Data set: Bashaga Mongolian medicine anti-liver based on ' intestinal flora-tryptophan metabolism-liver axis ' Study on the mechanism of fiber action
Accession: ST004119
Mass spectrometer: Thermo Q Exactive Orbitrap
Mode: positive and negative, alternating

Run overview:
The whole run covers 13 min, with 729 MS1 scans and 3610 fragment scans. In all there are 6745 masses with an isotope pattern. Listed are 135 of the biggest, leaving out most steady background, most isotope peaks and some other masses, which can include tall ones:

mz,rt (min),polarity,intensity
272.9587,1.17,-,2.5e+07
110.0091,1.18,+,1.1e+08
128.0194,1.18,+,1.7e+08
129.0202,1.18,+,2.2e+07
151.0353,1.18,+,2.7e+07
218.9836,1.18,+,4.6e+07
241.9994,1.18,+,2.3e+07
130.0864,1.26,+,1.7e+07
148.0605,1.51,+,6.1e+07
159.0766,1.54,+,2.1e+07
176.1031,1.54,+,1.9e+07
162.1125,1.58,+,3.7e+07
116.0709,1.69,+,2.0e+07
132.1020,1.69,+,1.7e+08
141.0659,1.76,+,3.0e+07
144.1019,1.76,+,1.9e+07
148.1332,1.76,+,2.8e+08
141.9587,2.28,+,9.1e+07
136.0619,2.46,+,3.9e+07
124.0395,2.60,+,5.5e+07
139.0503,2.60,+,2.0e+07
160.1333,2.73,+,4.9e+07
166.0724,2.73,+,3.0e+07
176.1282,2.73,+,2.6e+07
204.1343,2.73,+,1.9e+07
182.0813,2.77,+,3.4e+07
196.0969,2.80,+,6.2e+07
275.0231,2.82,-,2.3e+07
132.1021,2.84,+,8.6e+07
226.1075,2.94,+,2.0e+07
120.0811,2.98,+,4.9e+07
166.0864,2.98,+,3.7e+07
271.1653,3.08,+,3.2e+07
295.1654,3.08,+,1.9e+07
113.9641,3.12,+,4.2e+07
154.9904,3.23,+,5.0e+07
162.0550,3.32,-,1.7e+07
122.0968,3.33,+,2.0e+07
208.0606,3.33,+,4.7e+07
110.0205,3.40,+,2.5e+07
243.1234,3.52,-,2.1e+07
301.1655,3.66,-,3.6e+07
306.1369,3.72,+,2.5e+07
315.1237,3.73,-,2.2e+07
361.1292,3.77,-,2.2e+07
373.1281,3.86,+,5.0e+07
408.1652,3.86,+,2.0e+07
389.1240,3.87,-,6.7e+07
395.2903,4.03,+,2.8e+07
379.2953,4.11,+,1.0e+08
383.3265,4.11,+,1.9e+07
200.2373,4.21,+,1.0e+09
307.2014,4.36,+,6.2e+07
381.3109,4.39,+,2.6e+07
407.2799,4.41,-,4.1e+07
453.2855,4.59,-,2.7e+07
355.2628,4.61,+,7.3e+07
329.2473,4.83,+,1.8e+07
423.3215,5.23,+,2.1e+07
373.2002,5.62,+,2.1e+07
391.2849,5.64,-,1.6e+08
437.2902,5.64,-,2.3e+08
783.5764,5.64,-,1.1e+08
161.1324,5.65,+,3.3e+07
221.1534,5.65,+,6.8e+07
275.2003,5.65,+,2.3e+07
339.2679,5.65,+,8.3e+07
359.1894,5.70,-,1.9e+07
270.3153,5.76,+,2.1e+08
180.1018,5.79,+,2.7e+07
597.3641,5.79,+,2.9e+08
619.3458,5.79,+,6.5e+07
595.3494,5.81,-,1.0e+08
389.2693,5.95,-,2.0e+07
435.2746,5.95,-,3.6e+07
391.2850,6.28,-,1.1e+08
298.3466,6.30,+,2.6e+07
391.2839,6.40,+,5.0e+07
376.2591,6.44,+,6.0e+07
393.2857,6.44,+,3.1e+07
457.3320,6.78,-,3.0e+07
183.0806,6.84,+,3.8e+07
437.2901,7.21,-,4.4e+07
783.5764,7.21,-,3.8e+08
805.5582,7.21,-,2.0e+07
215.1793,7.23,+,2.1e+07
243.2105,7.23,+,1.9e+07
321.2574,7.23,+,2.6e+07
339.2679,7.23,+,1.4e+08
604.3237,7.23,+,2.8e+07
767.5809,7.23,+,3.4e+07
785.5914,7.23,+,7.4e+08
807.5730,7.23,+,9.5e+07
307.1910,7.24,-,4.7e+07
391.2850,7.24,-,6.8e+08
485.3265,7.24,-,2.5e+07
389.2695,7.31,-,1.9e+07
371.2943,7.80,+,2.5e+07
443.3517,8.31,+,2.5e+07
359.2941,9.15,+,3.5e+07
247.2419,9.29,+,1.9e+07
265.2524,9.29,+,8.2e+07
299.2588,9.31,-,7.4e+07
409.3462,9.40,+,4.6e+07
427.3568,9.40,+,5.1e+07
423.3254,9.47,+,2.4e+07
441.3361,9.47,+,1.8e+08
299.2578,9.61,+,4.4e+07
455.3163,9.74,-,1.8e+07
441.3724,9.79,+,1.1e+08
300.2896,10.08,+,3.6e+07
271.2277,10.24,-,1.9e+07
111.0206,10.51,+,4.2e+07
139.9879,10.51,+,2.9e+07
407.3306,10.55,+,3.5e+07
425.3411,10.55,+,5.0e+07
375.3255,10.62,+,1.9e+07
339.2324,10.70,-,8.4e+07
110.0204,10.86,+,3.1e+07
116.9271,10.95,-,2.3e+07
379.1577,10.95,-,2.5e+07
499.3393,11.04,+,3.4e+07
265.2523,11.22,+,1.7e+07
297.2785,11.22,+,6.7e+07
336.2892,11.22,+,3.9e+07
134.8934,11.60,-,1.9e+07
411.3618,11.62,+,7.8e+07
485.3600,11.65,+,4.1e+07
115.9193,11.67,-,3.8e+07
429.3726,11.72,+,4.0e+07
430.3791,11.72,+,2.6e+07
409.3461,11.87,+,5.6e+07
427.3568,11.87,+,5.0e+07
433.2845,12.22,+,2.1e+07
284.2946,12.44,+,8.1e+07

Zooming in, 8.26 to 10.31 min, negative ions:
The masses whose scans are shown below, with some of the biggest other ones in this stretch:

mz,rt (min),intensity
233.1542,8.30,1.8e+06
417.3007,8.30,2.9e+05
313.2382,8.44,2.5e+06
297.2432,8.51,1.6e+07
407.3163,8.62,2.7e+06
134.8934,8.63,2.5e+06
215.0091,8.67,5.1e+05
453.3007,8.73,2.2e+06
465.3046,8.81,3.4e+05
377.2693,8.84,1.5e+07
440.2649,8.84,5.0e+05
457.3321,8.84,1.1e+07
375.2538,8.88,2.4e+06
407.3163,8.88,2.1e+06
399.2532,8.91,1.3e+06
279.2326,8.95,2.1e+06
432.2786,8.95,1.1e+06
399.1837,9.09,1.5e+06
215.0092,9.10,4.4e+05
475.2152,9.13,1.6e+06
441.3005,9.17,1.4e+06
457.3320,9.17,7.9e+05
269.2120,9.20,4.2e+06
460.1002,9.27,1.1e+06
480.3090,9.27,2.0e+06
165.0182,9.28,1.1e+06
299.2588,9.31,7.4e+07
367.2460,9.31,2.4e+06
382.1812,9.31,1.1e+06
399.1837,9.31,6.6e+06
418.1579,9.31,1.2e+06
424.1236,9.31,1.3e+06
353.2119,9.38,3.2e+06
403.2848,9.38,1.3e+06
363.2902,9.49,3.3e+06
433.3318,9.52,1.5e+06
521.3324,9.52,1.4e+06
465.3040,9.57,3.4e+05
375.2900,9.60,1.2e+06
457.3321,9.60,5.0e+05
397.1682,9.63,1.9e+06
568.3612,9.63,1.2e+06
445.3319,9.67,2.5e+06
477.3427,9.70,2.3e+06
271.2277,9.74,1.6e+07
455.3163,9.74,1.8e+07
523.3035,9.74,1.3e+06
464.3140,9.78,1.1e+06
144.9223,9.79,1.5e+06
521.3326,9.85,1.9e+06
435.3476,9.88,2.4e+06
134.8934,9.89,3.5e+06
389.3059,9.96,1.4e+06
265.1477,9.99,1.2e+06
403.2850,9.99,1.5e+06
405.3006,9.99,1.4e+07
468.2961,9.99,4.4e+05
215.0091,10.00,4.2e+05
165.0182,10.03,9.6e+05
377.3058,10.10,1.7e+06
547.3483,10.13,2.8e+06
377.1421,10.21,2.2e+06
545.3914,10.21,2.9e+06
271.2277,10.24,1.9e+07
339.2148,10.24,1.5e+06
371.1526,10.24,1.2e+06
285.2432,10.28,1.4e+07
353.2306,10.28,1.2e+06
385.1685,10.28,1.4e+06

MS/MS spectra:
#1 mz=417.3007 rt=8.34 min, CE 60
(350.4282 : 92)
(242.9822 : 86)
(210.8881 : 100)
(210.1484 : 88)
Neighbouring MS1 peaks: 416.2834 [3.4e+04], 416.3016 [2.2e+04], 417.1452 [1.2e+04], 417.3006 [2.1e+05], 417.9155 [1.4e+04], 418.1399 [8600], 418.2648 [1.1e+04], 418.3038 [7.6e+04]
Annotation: Tentative composition C26H41O4-. Some main peaks are unassigned, so the spectrum may be mixed.

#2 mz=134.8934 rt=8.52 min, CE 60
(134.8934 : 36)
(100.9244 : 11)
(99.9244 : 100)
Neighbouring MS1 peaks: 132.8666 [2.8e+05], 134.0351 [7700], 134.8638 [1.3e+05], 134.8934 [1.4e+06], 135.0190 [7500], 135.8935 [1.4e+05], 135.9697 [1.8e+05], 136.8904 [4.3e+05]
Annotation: Likely inorganic or metal-containing ion. A better scan would help confirm this.

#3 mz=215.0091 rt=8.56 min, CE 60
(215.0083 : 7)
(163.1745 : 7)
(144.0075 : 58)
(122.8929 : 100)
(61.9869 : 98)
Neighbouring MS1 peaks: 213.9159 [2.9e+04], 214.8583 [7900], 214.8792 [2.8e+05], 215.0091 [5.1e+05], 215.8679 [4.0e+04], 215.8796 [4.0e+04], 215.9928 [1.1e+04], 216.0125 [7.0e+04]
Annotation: Likely inorganic or metal-containing ion.

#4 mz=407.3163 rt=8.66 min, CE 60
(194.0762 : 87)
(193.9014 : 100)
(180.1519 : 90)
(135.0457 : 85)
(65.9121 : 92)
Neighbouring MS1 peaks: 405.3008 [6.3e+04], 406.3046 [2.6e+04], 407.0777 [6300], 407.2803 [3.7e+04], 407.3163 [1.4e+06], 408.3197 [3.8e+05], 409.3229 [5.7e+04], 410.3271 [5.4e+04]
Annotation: Tentative composition C25H43O4-. Some main peaks are unassigned, so the spectrum may be mixed.

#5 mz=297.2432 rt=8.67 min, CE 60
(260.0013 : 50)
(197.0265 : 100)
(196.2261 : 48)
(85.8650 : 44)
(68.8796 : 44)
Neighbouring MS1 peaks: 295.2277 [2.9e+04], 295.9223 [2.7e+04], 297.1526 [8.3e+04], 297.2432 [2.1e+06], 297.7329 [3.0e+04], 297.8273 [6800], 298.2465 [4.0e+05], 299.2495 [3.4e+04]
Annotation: Composition C18H33O3-; not identified further. Some main peaks are unassigned, so the spectrum may be mixed.

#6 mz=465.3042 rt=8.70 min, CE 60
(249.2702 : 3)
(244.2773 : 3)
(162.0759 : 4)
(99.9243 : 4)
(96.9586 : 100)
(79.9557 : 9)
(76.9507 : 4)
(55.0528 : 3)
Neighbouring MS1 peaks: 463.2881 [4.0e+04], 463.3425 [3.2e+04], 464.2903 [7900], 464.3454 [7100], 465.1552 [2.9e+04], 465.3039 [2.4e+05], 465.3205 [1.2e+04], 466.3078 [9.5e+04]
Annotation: Tentative composition C27H45O4S-. Some main peaks are unassigned, so the spectrum may be mixed.

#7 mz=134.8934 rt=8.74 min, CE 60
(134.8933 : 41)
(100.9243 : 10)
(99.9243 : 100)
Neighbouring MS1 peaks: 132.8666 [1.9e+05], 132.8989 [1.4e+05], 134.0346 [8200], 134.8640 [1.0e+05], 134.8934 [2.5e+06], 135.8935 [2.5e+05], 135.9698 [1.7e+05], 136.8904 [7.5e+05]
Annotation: Likely inorganic or metal-containing ion. A better scan would help confirm this.

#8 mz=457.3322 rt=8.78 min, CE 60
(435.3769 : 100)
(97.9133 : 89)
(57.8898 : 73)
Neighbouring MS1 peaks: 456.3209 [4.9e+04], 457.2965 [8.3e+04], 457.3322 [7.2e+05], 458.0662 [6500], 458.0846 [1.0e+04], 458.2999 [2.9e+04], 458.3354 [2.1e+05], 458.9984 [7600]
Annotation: Tentative composition C29H45O4-. Some main peaks are unassigned, so the spectrum may be mixed.

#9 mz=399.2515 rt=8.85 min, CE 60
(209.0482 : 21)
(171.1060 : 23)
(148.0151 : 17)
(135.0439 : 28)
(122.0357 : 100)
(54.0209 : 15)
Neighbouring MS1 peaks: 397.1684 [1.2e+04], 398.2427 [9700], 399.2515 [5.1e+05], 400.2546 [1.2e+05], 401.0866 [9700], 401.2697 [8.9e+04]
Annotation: Tentative composition C23H36NaO4-. This ion alone may not settle the call.
Peaks:
m/z 148.0151 C6H5NaO3-•
m/z 135.0439 C6H8NaO2-

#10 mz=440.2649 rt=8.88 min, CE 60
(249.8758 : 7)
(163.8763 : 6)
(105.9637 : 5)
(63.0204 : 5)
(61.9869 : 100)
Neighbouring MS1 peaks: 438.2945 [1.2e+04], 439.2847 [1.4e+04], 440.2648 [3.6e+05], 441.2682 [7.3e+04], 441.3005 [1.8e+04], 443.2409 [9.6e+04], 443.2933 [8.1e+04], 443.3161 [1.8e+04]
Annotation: Tentative composition C23H38NO7-.

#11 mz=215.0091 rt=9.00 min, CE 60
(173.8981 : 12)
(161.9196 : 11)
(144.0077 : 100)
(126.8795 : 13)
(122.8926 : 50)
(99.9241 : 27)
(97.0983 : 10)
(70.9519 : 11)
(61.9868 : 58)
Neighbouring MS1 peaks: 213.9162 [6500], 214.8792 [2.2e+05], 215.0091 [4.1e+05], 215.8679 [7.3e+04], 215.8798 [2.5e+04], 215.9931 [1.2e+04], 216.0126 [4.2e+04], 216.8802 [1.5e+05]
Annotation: Likely inorganic or metal-containing ion.

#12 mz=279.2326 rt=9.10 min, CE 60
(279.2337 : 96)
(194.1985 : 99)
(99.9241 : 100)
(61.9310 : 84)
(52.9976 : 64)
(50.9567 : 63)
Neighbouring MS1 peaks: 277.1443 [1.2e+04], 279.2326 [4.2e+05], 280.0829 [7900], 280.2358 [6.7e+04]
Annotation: Tentative composition C18H31O2-. Some main peaks are unassigned, so the spectrum may be mixed.

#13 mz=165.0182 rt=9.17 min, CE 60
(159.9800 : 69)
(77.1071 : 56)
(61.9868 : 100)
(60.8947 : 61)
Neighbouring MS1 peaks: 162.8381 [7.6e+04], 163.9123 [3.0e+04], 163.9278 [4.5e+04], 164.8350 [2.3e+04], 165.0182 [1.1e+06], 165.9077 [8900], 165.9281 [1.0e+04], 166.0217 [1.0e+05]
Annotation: Likely inorganic or metal-containing ion.

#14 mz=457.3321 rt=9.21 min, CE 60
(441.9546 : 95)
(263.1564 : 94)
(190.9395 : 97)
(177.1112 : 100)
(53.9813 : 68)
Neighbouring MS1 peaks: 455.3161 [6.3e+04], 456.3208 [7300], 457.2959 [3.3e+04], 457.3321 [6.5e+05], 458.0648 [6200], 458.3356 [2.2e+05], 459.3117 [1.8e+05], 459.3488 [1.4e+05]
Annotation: Tentative composition C29H45O4-. Some main peaks are unassigned, so the spectrum may be mixed.

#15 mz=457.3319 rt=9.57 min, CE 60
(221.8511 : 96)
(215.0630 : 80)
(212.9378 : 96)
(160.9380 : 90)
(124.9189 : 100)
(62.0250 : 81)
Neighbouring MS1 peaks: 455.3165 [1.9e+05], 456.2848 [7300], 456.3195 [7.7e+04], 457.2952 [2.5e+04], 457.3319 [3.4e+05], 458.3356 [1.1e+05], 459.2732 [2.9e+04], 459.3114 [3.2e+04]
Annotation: Tentative composition C29H45O4-. Some main peaks are unassigned, so the spectrum may be mixed.

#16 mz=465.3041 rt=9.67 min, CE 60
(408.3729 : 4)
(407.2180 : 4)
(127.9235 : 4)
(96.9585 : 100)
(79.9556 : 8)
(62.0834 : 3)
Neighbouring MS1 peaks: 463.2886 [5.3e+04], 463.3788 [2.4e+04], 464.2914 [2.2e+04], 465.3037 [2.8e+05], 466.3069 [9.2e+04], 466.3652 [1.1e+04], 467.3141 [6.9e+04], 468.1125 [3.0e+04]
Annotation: Tentatively cholesterol sulfate, CC(C)CCCC(C)C1CCC2C3CC=C4CC(OS(=O)(=O)O)CCC4(C)C3CCC12C (C27H46O4S, [M-H]-). Some main peaks are unassigned, so the spectrum may be mixed.

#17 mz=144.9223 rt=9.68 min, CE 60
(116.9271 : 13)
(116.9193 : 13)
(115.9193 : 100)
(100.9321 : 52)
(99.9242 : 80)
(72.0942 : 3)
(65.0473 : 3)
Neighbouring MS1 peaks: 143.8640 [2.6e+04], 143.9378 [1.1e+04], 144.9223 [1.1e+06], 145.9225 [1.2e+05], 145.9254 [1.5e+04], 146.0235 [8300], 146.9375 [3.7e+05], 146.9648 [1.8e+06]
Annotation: Likely inorganic or metal-containing ion.

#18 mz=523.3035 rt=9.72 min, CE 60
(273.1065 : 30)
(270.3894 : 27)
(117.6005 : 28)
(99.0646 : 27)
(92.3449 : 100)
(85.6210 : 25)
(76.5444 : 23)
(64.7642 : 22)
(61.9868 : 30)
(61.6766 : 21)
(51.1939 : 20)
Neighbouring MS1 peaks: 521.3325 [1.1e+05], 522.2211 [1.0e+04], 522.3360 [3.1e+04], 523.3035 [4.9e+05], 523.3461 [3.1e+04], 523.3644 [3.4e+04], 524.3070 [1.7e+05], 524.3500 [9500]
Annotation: Tentative composition C30H44NaO6-. This ion alone may not settle the call. Some main peaks are unassigned, so the spectrum may be mixed.

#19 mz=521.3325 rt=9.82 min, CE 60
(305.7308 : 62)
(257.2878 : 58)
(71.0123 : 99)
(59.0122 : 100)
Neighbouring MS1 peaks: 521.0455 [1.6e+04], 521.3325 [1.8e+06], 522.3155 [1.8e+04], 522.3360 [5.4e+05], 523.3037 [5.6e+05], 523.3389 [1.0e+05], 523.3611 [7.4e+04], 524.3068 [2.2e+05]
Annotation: Tentative composition C26H49O10-. A better scan would help confirm this. Some main peaks are unassigned, so the spectrum may be mixed.

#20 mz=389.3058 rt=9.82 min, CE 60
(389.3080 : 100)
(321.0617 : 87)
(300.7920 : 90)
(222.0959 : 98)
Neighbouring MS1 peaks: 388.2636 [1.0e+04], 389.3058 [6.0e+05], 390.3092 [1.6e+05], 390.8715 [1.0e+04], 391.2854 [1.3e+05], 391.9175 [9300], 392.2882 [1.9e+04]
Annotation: Tentative composition C25H41O3-. Some main peaks are unassigned, so the spectrum may be mixed.

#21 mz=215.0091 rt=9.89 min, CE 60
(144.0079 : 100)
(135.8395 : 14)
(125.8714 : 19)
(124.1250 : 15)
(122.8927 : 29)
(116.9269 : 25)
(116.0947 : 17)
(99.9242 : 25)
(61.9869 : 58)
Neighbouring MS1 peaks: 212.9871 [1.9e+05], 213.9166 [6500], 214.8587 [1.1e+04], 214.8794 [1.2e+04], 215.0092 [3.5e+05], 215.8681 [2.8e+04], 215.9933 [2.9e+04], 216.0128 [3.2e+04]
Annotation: Likely inorganic or metal-containing ion.

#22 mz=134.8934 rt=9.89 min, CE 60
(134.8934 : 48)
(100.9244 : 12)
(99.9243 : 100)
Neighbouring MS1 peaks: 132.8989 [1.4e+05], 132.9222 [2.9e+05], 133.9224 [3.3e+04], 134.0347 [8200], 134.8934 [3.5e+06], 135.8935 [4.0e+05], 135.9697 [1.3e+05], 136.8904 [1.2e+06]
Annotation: Likely inorganic or metal-containing ion. A better scan would help confirm this.

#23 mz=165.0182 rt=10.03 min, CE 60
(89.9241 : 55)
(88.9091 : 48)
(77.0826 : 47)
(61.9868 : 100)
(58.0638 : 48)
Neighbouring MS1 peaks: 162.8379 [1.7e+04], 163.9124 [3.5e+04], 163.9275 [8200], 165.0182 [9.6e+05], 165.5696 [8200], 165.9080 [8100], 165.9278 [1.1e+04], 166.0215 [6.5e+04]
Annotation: Likely inorganic or metal-containing ion.

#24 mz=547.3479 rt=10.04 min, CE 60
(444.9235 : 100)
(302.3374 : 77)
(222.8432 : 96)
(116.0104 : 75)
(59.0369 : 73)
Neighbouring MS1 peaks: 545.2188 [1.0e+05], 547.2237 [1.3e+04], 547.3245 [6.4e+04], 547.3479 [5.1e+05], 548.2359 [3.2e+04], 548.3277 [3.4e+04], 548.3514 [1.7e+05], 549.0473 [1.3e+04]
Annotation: Tentative composition C28H51O10-. A better scan would help confirm this. Some main peaks are unassigned, so the spectrum may be mixed.

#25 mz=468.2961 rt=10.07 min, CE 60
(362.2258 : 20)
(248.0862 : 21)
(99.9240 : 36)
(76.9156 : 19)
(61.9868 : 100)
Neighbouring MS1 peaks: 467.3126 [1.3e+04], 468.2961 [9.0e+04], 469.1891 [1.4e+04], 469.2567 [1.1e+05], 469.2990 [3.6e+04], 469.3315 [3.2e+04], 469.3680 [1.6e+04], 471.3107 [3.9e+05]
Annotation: Tentative composition C25H42NO7-. Some main peaks are unassigned, so the spectrum may be mixed.

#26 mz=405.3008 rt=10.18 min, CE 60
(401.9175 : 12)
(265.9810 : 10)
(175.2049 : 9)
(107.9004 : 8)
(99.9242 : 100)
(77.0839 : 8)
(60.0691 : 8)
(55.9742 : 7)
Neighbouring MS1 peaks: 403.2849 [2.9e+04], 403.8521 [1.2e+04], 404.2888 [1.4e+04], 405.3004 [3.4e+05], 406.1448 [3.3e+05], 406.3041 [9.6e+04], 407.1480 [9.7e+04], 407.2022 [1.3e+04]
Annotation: Tentative composition C25H41O4-. Some main peaks are unassigned, so the spectrum may be mixed.

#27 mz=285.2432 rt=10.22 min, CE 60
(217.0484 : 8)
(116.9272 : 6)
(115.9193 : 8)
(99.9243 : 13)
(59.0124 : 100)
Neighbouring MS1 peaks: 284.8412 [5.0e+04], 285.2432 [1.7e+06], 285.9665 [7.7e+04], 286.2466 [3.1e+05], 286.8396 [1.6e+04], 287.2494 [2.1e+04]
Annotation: Tentative composition C17H33O3-. A better scan would help confirm this.

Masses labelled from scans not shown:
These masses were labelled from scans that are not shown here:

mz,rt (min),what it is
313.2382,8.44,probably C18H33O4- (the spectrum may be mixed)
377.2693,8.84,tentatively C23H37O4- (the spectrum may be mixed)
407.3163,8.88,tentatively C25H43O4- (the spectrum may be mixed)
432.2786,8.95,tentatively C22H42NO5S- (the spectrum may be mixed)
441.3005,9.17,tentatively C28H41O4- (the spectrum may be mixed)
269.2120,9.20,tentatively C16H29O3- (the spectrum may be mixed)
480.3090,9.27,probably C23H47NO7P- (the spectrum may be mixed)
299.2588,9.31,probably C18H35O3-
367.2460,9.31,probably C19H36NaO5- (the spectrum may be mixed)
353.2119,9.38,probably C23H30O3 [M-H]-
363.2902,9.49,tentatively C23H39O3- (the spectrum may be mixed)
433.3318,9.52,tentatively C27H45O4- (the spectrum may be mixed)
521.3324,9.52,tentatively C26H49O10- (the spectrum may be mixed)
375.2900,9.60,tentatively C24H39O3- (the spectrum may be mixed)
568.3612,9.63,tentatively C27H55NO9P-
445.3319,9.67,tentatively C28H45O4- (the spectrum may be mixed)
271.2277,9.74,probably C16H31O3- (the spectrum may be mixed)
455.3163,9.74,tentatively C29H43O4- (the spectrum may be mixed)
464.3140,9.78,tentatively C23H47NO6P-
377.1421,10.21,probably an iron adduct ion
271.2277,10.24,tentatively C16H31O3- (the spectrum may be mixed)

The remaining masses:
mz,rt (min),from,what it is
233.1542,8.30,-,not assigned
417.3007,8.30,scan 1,tentatively C26H41O4- (the spectrum may be mixed)
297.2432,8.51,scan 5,probably C18H33O3- (the spectrum may be mixed)
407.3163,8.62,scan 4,tentatively C25H43O4- (the spectrum may be mixed)
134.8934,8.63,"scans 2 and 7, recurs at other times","probably an inorganic or metal-containing ion (perhaps background, or a peak's tail)"
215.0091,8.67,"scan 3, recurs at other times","probably an inorganic or metal-containing ion (perhaps background, or a peak's tail)"
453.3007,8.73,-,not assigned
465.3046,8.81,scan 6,tentatively C27H45O4S- (the spectrum may be mixed)
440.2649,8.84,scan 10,tentatively C23H38NO7-
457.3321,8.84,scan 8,tentatively C29H45O4- (the spectrum may be mixed)
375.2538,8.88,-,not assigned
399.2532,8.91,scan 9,tentatively C23H36NaO4-
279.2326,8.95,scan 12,tentatively C18H31O2- (the spectrum may be mixed)
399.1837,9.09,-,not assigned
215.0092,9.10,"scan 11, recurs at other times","probably an inorganic or metal-containing ion (perhaps background, or a peak's tail)"
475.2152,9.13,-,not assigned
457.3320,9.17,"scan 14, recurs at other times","tentatively C29H45O4- (the spectrum may be mixed) (perhaps background, or a peak's tail)"
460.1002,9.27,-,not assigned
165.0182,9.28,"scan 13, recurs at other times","probably an inorganic or metal-containing ion (perhaps background, or a peak's tail)"
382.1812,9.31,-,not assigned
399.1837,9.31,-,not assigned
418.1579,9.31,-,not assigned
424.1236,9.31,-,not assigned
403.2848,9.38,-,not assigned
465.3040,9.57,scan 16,"tentatively cholesterol sulfate, C27H46O4S [M-H]- (the spectrum may be mixed)"
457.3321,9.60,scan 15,tentatively C29H45O4- (the spectrum may be mixed)
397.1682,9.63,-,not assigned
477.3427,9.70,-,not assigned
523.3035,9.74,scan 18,tentatively C30H44NaO6- (the spectrum may be mixed)
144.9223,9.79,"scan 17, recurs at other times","probably an inorganic or metal-containing ion (perhaps background, or a peak's tail)"
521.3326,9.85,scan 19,tentatively C26H49O10- (the spectrum may be mixed)
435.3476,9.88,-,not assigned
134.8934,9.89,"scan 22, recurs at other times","probably an inorganic or metal-containing ion (perhaps background, or a peak's tail)"
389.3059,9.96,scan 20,tentatively C25H41O3- (the spectrum may be mixed)
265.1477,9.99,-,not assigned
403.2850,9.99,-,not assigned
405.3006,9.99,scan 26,tentatively C25H41O4- (the spectrum may be mixed)
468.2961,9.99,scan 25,tentatively C25H42NO7- (the spectrum may be mixed)
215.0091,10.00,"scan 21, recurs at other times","probably an inorganic or metal-containing ion (perhaps background, or a peak's tail)"
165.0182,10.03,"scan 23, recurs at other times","probably an inorganic or metal-containing ion (perhaps background, or a peak's tail)"
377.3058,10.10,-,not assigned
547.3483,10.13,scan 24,tentatively C28H51O10- (the spectrum may be mixed)
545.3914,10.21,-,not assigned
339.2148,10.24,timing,probably [M-H+HCOONa]- of the molecule that gives 271.2277 (tentatively C16H32O3)
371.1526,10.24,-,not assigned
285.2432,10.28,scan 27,tentatively C17H33O3-
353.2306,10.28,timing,probably [M-H+CH3COONa]- of the molecule that gives 271.2277 (tentatively C16H32O3)
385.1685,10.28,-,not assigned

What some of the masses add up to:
- At 10.24 min, 3 masses probably come from one molecule, C16H32O3: 271.2277 [M-H]-, 339.2148 [M-H+HCOONa]- and 353.2306 [M-H+CH3COONa]-.